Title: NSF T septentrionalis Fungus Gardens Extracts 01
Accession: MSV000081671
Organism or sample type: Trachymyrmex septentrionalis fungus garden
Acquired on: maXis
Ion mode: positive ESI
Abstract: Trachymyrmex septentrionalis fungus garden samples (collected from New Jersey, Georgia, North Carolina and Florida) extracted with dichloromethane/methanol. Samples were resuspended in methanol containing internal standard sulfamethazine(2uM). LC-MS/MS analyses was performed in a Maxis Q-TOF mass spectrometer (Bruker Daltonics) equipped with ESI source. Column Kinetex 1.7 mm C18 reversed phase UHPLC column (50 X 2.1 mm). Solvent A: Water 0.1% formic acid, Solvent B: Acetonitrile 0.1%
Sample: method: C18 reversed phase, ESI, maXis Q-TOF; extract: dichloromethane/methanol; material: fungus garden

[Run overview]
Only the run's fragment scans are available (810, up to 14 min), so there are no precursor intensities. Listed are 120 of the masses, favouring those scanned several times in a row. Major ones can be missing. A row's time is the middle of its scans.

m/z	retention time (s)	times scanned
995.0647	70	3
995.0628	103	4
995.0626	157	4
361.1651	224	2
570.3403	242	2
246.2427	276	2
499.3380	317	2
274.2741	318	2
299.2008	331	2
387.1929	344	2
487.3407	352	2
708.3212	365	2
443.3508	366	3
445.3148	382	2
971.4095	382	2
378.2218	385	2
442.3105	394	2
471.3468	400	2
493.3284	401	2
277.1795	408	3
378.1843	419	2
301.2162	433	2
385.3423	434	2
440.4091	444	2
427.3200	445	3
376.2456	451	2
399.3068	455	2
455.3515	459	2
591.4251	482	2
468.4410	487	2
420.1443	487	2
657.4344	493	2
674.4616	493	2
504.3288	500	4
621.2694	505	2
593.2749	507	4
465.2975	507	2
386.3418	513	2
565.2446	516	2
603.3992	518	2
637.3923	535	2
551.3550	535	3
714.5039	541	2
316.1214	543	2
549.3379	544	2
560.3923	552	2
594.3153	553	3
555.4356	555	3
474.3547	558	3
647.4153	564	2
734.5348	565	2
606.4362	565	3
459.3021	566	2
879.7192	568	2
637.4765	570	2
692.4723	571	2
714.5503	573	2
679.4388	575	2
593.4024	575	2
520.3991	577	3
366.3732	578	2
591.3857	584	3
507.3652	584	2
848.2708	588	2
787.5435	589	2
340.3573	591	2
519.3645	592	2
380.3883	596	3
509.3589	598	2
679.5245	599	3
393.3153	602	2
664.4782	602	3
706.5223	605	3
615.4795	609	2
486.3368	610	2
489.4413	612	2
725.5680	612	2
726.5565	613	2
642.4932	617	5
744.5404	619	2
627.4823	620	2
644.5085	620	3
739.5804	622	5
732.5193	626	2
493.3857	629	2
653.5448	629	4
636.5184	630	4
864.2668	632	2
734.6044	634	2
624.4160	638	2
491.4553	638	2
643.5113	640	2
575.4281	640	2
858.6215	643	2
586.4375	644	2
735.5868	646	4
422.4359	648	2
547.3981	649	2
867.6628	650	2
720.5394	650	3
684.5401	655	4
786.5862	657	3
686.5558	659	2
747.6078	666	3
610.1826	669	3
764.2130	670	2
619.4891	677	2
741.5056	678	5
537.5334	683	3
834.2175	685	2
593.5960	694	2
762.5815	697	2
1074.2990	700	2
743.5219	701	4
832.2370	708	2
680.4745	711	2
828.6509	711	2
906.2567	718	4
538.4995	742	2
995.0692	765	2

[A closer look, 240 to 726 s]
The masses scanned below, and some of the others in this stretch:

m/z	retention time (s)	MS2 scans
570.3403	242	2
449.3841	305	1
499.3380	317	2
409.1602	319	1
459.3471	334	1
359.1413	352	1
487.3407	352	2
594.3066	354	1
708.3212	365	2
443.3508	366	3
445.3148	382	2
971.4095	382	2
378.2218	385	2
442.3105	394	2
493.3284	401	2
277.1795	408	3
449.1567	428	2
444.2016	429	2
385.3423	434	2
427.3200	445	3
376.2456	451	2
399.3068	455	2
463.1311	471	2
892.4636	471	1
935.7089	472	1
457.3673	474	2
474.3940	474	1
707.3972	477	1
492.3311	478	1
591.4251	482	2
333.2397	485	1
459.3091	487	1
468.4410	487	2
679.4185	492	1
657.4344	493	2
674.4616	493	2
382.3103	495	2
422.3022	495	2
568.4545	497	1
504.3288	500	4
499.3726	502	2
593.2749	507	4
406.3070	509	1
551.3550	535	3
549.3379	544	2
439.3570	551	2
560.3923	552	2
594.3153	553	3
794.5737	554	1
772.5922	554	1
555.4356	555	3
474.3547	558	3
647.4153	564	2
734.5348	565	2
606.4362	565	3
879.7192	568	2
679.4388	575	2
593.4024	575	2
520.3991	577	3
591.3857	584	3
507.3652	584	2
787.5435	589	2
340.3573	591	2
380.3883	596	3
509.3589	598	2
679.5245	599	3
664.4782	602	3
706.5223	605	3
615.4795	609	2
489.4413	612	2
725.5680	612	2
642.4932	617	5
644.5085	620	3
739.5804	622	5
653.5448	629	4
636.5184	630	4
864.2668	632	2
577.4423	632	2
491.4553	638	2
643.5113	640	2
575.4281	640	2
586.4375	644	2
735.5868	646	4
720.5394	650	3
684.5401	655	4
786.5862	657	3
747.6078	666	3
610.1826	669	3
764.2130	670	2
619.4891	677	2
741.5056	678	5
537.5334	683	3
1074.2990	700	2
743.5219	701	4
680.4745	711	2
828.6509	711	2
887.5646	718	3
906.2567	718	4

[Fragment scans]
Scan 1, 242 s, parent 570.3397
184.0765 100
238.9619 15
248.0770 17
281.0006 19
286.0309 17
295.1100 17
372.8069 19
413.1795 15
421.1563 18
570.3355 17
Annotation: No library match. No formula scored well.

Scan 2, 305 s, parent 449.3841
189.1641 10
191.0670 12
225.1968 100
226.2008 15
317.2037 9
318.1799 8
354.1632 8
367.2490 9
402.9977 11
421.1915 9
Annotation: Possibly a dimer of the ion at 225.1968. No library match. Formula candidates: C26H49N4O2+ 0.21.

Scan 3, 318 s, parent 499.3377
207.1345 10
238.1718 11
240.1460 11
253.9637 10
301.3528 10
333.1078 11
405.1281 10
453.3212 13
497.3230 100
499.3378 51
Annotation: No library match. Formula candidates: C26H47N2O7+ 0.16.

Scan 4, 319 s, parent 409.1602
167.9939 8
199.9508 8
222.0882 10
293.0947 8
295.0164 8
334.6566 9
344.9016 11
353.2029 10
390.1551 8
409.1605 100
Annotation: Best ion formula, uncertain: C22H26NaO6+. This scan alone may not settle the call.

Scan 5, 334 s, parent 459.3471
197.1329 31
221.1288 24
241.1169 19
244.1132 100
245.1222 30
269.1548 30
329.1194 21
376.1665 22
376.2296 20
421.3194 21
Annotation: Best ion formula, uncertain: C29H47O4+. Some main peaks are unassigned, so the spectrum may be mixed.

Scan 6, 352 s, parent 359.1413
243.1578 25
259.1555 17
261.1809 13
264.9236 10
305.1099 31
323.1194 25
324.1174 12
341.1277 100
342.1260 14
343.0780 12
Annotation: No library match. No formula scored well. Mass differences fit 2 H2O to 323.1194, 3 H2O to 305.1099.

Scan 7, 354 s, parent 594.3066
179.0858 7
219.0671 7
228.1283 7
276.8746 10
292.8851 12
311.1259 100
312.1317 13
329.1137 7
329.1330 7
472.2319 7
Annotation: Best ion formula, uncertain: C35H40N5O4+. (p = 0.66).
Assigned peaks: 179.0858 = C14H11+ | 219.0671 = C13H7N4+ | 311.1259 = C17H17N3O3+• | 329.1330 = C26H17+ | 472.2319 = C27H30N5O3+ loss of C8H10O

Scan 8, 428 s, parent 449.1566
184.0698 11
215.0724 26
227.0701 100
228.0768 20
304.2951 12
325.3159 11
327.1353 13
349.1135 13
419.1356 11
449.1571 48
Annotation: C24H26NaO7+; most likely C24H26O7 as [M+Na]+. No structure assigned. (p = 0.82).
Possible structures for C24H26O7 [M+Na]+ (probability): CC=C(C)C(=O)OC1c2c(ccc3ccc(=O)oc23)OC(C)(C)C1OC(=O)C(C)=CC, p=0.20 | Archangelicine, CC=C(C)C(=O)OC1c2c(ccc3ccc(=O)oc23)OC1C(C)(C)OC(=O)C(C)=CC, p=0.06 | Calipteryxin, CC=C(C)C(=O)OC1C(OC(=O)C=C(C)C)c2c(ccc3ccc(=O)oc23)OC1(C)C, p=0.03 | not listed, p=0.71
Assigned peaks: 227.0701 = C14H11O3+ | 228.0768 = C14H12O3+• | 327.1353 = C21H20NaO2+ loss of C3H6O5 | 449.1571 = C24H26NaO7+ precursor

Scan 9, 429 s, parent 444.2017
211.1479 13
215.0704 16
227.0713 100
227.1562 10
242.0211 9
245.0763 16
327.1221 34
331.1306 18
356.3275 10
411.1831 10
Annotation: Elutes with scan 8, and the two masses fit one molecule, C24H26O7, as [M+Na]+ there and [M+NH4]+ here. The ion is then C24H30NO7+.

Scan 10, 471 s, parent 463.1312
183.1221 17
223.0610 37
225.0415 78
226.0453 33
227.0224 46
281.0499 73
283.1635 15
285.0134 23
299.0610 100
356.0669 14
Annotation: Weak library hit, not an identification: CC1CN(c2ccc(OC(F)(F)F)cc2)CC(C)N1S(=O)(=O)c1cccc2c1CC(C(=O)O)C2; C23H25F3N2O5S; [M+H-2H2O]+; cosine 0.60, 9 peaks. No formula scored well.

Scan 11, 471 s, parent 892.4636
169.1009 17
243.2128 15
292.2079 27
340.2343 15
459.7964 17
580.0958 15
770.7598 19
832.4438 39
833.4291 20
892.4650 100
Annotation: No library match. No formula scored well. Mass differences fit C2H4O2 to 832.4438.

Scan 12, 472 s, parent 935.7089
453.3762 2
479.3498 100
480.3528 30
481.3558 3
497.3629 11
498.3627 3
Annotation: Best ion formula, uncertain: C60H96NaO6+. (p = 0.79).
Assigned peaks: 497.3629 = C32H49O4+

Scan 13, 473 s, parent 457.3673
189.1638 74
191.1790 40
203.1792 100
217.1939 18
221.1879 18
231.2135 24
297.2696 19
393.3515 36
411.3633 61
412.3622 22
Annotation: C30H49O3+; most likely C30H48O3 as [M+H]+. No structure assigned. This scan alone may not settle the call. (p = 0.71).
Possible structures for C30H48O3 [M+H]+ (probability): Oleanolic acid, CC1(C)CCC2(C(=O)O)CCC3(C)C(=CCC4C5(C)CCC(O)C(C)(C)C5CCC43C)C2C1, p=0.05 | CC(C)C1CCC2(C(=O)O)CCC3(C)C(=CCC4C5(C)CCC(O)C(C)(C)C5CCC43C)C12, p=0.05 | CC1CCC2(OC=O)CCC3(C)C(=CCC4C5(C)CCC(O)C(C)(C)C5CCC43C)C2C1C, p=0.04 | Ursolic acid, CC1CCC2(C(=O)O)CCC3(C)C(=CCC4C5(C)CCC(O)C(C)(C)C5CCC43C)C2C1C, p=0.03 | not listed, p=0.83
Assigned peaks: 189.1638 = C14H21+ | 191.1790 = C14H23+ | 203.1792 = C15H23+ | 217.1939 = C16H25+ | 393.3515 = C29H45+ loss of CH2O2 + H2O | 411.3633 = C29H47O+ loss of CH2O2

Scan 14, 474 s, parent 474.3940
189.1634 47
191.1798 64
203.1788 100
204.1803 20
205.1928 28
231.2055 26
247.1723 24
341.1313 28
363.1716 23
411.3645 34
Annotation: Comes out with scan 13, and together they fit one molecule, C30H48O3, as [M+H]+ there and [M+NH4]+ here. So this ion is probably C30H52NO3+.

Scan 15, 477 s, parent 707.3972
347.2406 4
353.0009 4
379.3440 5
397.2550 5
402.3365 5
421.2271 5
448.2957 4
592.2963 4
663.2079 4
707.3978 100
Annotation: Best ion formula, uncertain: C36H60NaO12+. This scan alone may not settle the call.

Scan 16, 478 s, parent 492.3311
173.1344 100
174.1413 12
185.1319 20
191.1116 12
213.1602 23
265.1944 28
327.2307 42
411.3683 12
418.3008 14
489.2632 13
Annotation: Best ion formula, uncertain: C28H46NO6+. Some main peaks are unassigned, so the spectrum may be mixed.

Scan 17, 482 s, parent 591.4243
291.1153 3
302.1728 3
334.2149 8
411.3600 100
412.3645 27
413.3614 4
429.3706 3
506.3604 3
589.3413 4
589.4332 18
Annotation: Best ion formula, uncertain: C35H59O7+. (p = 0.67).
Possible structures for C35H58O7 [M+H]+ (probability): CCC(CCC(C)C1CCC2C3C(=O)C=C4CC(OC5OC(CO)C(O)C(O)C5O)CCC4(C)C3CCC12C)C(C)C, p=0.47 | not listed, p=0.53
Assigned peaks: 411.3600 = C29H47O+ loss of C6H12O6 | 413.3614 = C25H49O4+ loss of C10H10O3

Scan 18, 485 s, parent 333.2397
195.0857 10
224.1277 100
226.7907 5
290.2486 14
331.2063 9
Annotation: Best ion formula, uncertain: C19H34NaO3+. Another ion of the same compound would help confirm this. Some main peaks are unassigned, so the spectrum may be mixed.

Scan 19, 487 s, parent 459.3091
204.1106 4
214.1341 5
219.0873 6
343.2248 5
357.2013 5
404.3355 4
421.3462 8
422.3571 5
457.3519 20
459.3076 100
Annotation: Best ion formula, uncertain: C28H43O5+. This scan alone may not settle the call.

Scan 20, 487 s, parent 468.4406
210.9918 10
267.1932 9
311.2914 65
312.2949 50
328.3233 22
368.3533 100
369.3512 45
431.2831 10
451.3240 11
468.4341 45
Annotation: Best ion formula, uncertain: C29H58NO3+. This scan alone may not settle the call.

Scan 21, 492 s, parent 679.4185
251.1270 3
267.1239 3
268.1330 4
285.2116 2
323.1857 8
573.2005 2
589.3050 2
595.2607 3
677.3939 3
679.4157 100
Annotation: The ion is C39H60NaO8+. Another ion of the same compound would help confirm this.

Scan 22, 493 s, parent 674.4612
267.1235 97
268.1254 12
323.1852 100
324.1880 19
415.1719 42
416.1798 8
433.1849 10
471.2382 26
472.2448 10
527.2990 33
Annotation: Likely CC(C)(C)c1cc(CCC(=O)OCC(CO)(CO)COC(=O)CCc2cc(C(C)(C)C)c(O)c(C(C)(C)C)c2)cc(C(C)(C)C)c1O (C39H60O8, [M+NH4]+). (p = 0.76).
Possible structures for C39H60O8 [M+NH4]+ (probability): CC(C)(C)c1cc(CCC(=O)OCC(CO)(CO)COC(=O)CCc2cc(C(C)(C)C)c(O)c(C(C)(C)C)c2)cc(C(C)(C)C)c1O, p=0.76 | not listed, p=0.24
Assigned peaks: 267.1235 = C14H19O5+ | 323.1852 = C18H27O5+ | 433.1849 = C23H29O8+ | 472.2448 = C27H36O7+•

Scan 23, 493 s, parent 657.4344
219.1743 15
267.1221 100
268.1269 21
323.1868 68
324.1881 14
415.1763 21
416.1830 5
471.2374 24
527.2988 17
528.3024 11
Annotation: Elutes with scan 22, and the two masses fit one molecule, C39H60O8, as [M+NH4]+ there and [M+H]+ here. [M+H]+ of C39H60O8; best candidate, uncertain: CC(C)(C)c1cc(CCC(=O)OCC(CO)(CO)COC(=O)CCc2cc(C(C)(C)C)c(O)c(C(C)(C)C)c2)cc(C(C)(C)C)c1O. (p = 0.62). Likely class: Benzene and substituted derivatives.
Possible structures for C39H60O8 [M+H]+ (probability): CC(C)(C)c1cc(CCC(=O)OCC(CO)(CO)COC(=O)CCc2cc(C(C)(C)C)c(O)c(C(C)(C)C)c2)cc(C(C)(C)C)c1O, p=0.62 | CC(C)(C)c1cc(CCC(=O)OCC(C)(COC(=O)CCc2cc(C(C)(C)C)c(O)c(C(C)(C)C)c2)C(O)O)cc(C(C)(C)C)c1O, p=0.07 | not listed, p=0.31
Assigned peaks: 219.1743 = C15H23O+ | 267.1221 = C14H19O5+ | 415.1763 = C23H27O7+ | 471.2374 = C27H35O7+ loss of C12H26O | 527.2988 = C31H43O7+ loss of C8H18O

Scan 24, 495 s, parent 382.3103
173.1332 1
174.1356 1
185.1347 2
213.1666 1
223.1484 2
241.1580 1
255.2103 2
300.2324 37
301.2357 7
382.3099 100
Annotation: Tentatively CC(C)c1ccc2c(c1)CCC1C(C)(C(=O)NC3CCCCC3)CCCC21C or a related isomer (C26H39NO, [M+H]+). (p = 0.51). Likely class: Prenol lipids.
Possible structures for C26H39NO [M+H]+ (probability): CC(C)c1ccc2c(c1)CCC1C(C)(C(=O)NC3CCCCC3)CCCC21C, p=0.42 | C=C1CC23CCC4C(C)(C(=O)NC5CCCCC5)CCCC4(C)C2=CCC1C3, p=0.17 | not listed, p=0.41
Assigned peaks: 223.1484 = C17H19+ loss of C9H21NO | 255.2103 = C19H27+ loss of C7H13NO | 300.2324 = C20H30NO+ loss of C6H10 | 382.3099 = C26H40NO+ precursor

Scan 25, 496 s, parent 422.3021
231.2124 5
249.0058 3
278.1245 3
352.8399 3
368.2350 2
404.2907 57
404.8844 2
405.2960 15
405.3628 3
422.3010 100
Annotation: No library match. Formula candidates: C23H40N3O4+ 0.28. Mass differences fit H2O to 404.2907.

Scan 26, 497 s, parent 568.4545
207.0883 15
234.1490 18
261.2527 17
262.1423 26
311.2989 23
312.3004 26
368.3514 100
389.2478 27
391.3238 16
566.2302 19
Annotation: Best ion formula, uncertain: C33H62NO6+. This scan alone may not settle the call.

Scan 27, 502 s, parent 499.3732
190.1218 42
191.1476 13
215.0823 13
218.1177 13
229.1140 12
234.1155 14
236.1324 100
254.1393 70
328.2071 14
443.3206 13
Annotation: Best ion formula, uncertain: C27H51N2O6+. Another ion of the same compound would help confirm this.

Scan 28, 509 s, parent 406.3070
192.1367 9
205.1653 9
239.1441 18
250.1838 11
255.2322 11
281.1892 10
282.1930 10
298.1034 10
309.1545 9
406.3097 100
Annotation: Best ion formula, uncertain: C26H41NNaO+. Another ion of the same compound would help confirm this.

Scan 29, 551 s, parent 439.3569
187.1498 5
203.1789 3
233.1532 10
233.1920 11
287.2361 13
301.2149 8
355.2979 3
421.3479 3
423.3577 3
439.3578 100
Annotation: The ion is C30H47O2+.

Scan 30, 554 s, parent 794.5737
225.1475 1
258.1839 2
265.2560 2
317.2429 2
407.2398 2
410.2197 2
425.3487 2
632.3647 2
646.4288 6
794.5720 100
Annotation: The ion is C43H81NNaO10+. Another ion of the same compound would help confirm this.

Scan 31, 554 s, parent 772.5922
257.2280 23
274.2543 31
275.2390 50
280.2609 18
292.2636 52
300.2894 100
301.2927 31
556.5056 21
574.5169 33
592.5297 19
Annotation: Likely the lipid HexCer 37:2;O4 (C43H81NO10, [M+H]+). (p = 0.81).
Assigned peaks: 292.2636 = C19H34NO+ | 300.2894 = C18H38NO2+ | 574.5169 = C37H68NO3+ loss of C6H14O7 | 592.5297 = C37H70NO4+ loss of C6H12O6

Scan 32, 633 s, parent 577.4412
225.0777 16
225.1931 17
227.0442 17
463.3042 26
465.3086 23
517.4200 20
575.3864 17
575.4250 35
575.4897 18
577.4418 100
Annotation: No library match. No formula scored well. Mass differences fit C2H4O2 to 517.4200.

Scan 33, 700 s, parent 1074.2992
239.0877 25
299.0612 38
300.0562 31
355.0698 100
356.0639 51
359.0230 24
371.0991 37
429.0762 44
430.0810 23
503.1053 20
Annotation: Reads as siloxane background ion. This scan alone may not settle the call. (p = 0.93)

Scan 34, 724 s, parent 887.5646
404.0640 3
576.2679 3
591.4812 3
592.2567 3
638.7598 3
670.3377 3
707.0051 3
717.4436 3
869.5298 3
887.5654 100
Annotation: Best ion formula, uncertain: C55H75N4O6+. This scan alone may not settle the call.

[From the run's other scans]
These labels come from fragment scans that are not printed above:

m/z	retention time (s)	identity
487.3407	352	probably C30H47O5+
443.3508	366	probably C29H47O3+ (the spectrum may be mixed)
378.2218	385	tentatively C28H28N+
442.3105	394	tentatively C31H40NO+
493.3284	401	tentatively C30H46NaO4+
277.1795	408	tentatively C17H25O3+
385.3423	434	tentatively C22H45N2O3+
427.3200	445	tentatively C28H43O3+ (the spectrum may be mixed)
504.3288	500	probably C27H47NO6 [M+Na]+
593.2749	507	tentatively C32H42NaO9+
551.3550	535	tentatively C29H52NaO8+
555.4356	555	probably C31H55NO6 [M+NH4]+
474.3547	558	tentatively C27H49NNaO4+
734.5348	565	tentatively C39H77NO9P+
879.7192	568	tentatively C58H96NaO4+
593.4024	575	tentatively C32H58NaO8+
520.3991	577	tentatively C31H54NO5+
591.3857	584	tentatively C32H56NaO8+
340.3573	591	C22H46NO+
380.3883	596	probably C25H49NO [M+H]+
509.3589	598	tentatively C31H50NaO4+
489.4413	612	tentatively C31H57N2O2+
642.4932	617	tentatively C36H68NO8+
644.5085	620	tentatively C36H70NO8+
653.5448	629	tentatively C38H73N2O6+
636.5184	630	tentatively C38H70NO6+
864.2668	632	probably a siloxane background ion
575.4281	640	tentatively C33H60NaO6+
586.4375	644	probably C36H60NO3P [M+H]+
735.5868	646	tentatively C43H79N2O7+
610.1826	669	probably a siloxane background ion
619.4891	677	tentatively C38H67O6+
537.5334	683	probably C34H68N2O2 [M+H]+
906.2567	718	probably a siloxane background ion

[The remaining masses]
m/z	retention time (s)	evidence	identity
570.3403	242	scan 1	no label
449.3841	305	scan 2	no label
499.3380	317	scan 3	no label
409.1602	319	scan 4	tentatively C22H26NaO6+
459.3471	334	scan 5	tentatively C29H47O4+ (the spectrum may be mixed)
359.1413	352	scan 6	no label
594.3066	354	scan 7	tentatively C35H40N5O4+
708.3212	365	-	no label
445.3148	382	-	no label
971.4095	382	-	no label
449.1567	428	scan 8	probably C24H26O7 [M+Na]+
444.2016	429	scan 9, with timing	probably [M+NH4]+ of the molecule that gives 449.1567 (C24H26O7)
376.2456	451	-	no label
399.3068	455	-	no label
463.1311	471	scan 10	no label
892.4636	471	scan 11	no label
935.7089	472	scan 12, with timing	probably [2M+Na]+ of the molecule that gives 457.3673 (C30H48O3)
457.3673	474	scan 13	probably C30H48O3 [M+H]+
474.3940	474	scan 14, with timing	probably [M+NH4]+ of the molecule that gives 457.3673 (C30H48O3)
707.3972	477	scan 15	tentatively C36H60NaO12+
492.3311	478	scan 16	tentatively C28H46NO6+ (the spectrum may be mixed)
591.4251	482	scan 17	tentatively C35H59O7+
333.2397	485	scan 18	tentatively C19H34NaO3+ (the spectrum may be mixed)
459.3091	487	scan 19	tentatively C28H43O5+
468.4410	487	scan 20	tentatively C29H58NO3+
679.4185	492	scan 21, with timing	probably [M+Na]+ of the molecule that gives 674.4616 (C39H60O8), usually a lab contaminant
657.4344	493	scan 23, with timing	probably [M+H]+ of the molecule that gives 674.4616 (C39H60O8), usually a lab contaminant
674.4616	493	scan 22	likely CC(C)(C)c1cc(CCC(=O)OCC(CO)(CO)COC(=O)CCc2cc(C(C)(C)C)c(O)c(C(C)(C)C)c2)cc(C(C)(C)C)c1O, C39H60O8 [M+NH4]+, usually a lab contaminant
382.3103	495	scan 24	tentatively CC(C)c1ccc2c(c1)CCC1C(C)(C(=O)NC3CCCCC3)CCCC21C or an isomer, C26H39NO [M+H]+
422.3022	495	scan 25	no label
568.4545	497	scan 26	tentatively C33H62NO6+
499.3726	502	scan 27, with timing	probably [M+NH4]+ of the molecule that gives 504.3288 (C27H47NO6)
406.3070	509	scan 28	tentatively C26H41NNaO+
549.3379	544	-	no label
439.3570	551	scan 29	probably C30H47O2+
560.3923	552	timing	probably [M+Na]+ of the molecule that gives 555.4356 (C31H55NO6)
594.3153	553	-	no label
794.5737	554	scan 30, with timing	probably [M+Na]+ of the molecule that gives 772.5922 (likely HexCer 37:2;O4)
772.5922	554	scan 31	likely HexCer 37:2;O4, C43H81NO10 [M+H]+
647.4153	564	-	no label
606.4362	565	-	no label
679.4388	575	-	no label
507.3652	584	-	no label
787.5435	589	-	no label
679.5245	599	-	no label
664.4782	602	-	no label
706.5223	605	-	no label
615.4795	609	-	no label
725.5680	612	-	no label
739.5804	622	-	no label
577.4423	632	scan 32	no label
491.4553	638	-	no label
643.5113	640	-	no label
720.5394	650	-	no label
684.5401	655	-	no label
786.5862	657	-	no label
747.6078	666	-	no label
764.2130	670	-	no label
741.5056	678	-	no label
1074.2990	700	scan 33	probably a siloxane background ion
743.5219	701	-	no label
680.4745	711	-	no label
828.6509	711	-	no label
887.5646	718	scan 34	tentatively C55H75N4O6+

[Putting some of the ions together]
- At 428 s, 2 masses probably come from one molecule, C24H26O7: 449.1567 [M+Na]+ and 444.2016 [M+NH4]+.
- At 474 s, 3 masses probably come from one molecule, C30H48O3: 457.3673 [M+H]+, 474.3940 [M+NH4]+ and 935.7089 [2M+Na]+.
- At 493 s, 3 masses probably come from one molecule, likely CC(C)(C)c1cc(CCC(=O)OCC(CO)(CO)COC(=O)CCc2cc(C(C)(C)C)c(O)c(C(C)(C)C)c2)cc(C(C)(C)C)c1O (C39H60O8), usually a lab contaminant: 674.4616 [M+NH4]+, 657.4344 [M+H]+ and 679.4185 [M+Na]+.
- At 500 s, 2 masses probably come from one molecule, C27H47NO6: 504.3288 [M+Na]+ and 499.3726 [M+NH4]+.
- At 554 s, 2 masses probably come from one molecule, likely HexCer 37:2;O4 (C43H81NO10): 772.5922 [M+H]+ and 794.5737 [M+Na]+.
- At 555 s, 2 masses probably come from one molecule, C31H55NO6: 555.4356 [M+NH4]+ and 560.3923 [M+Na]+.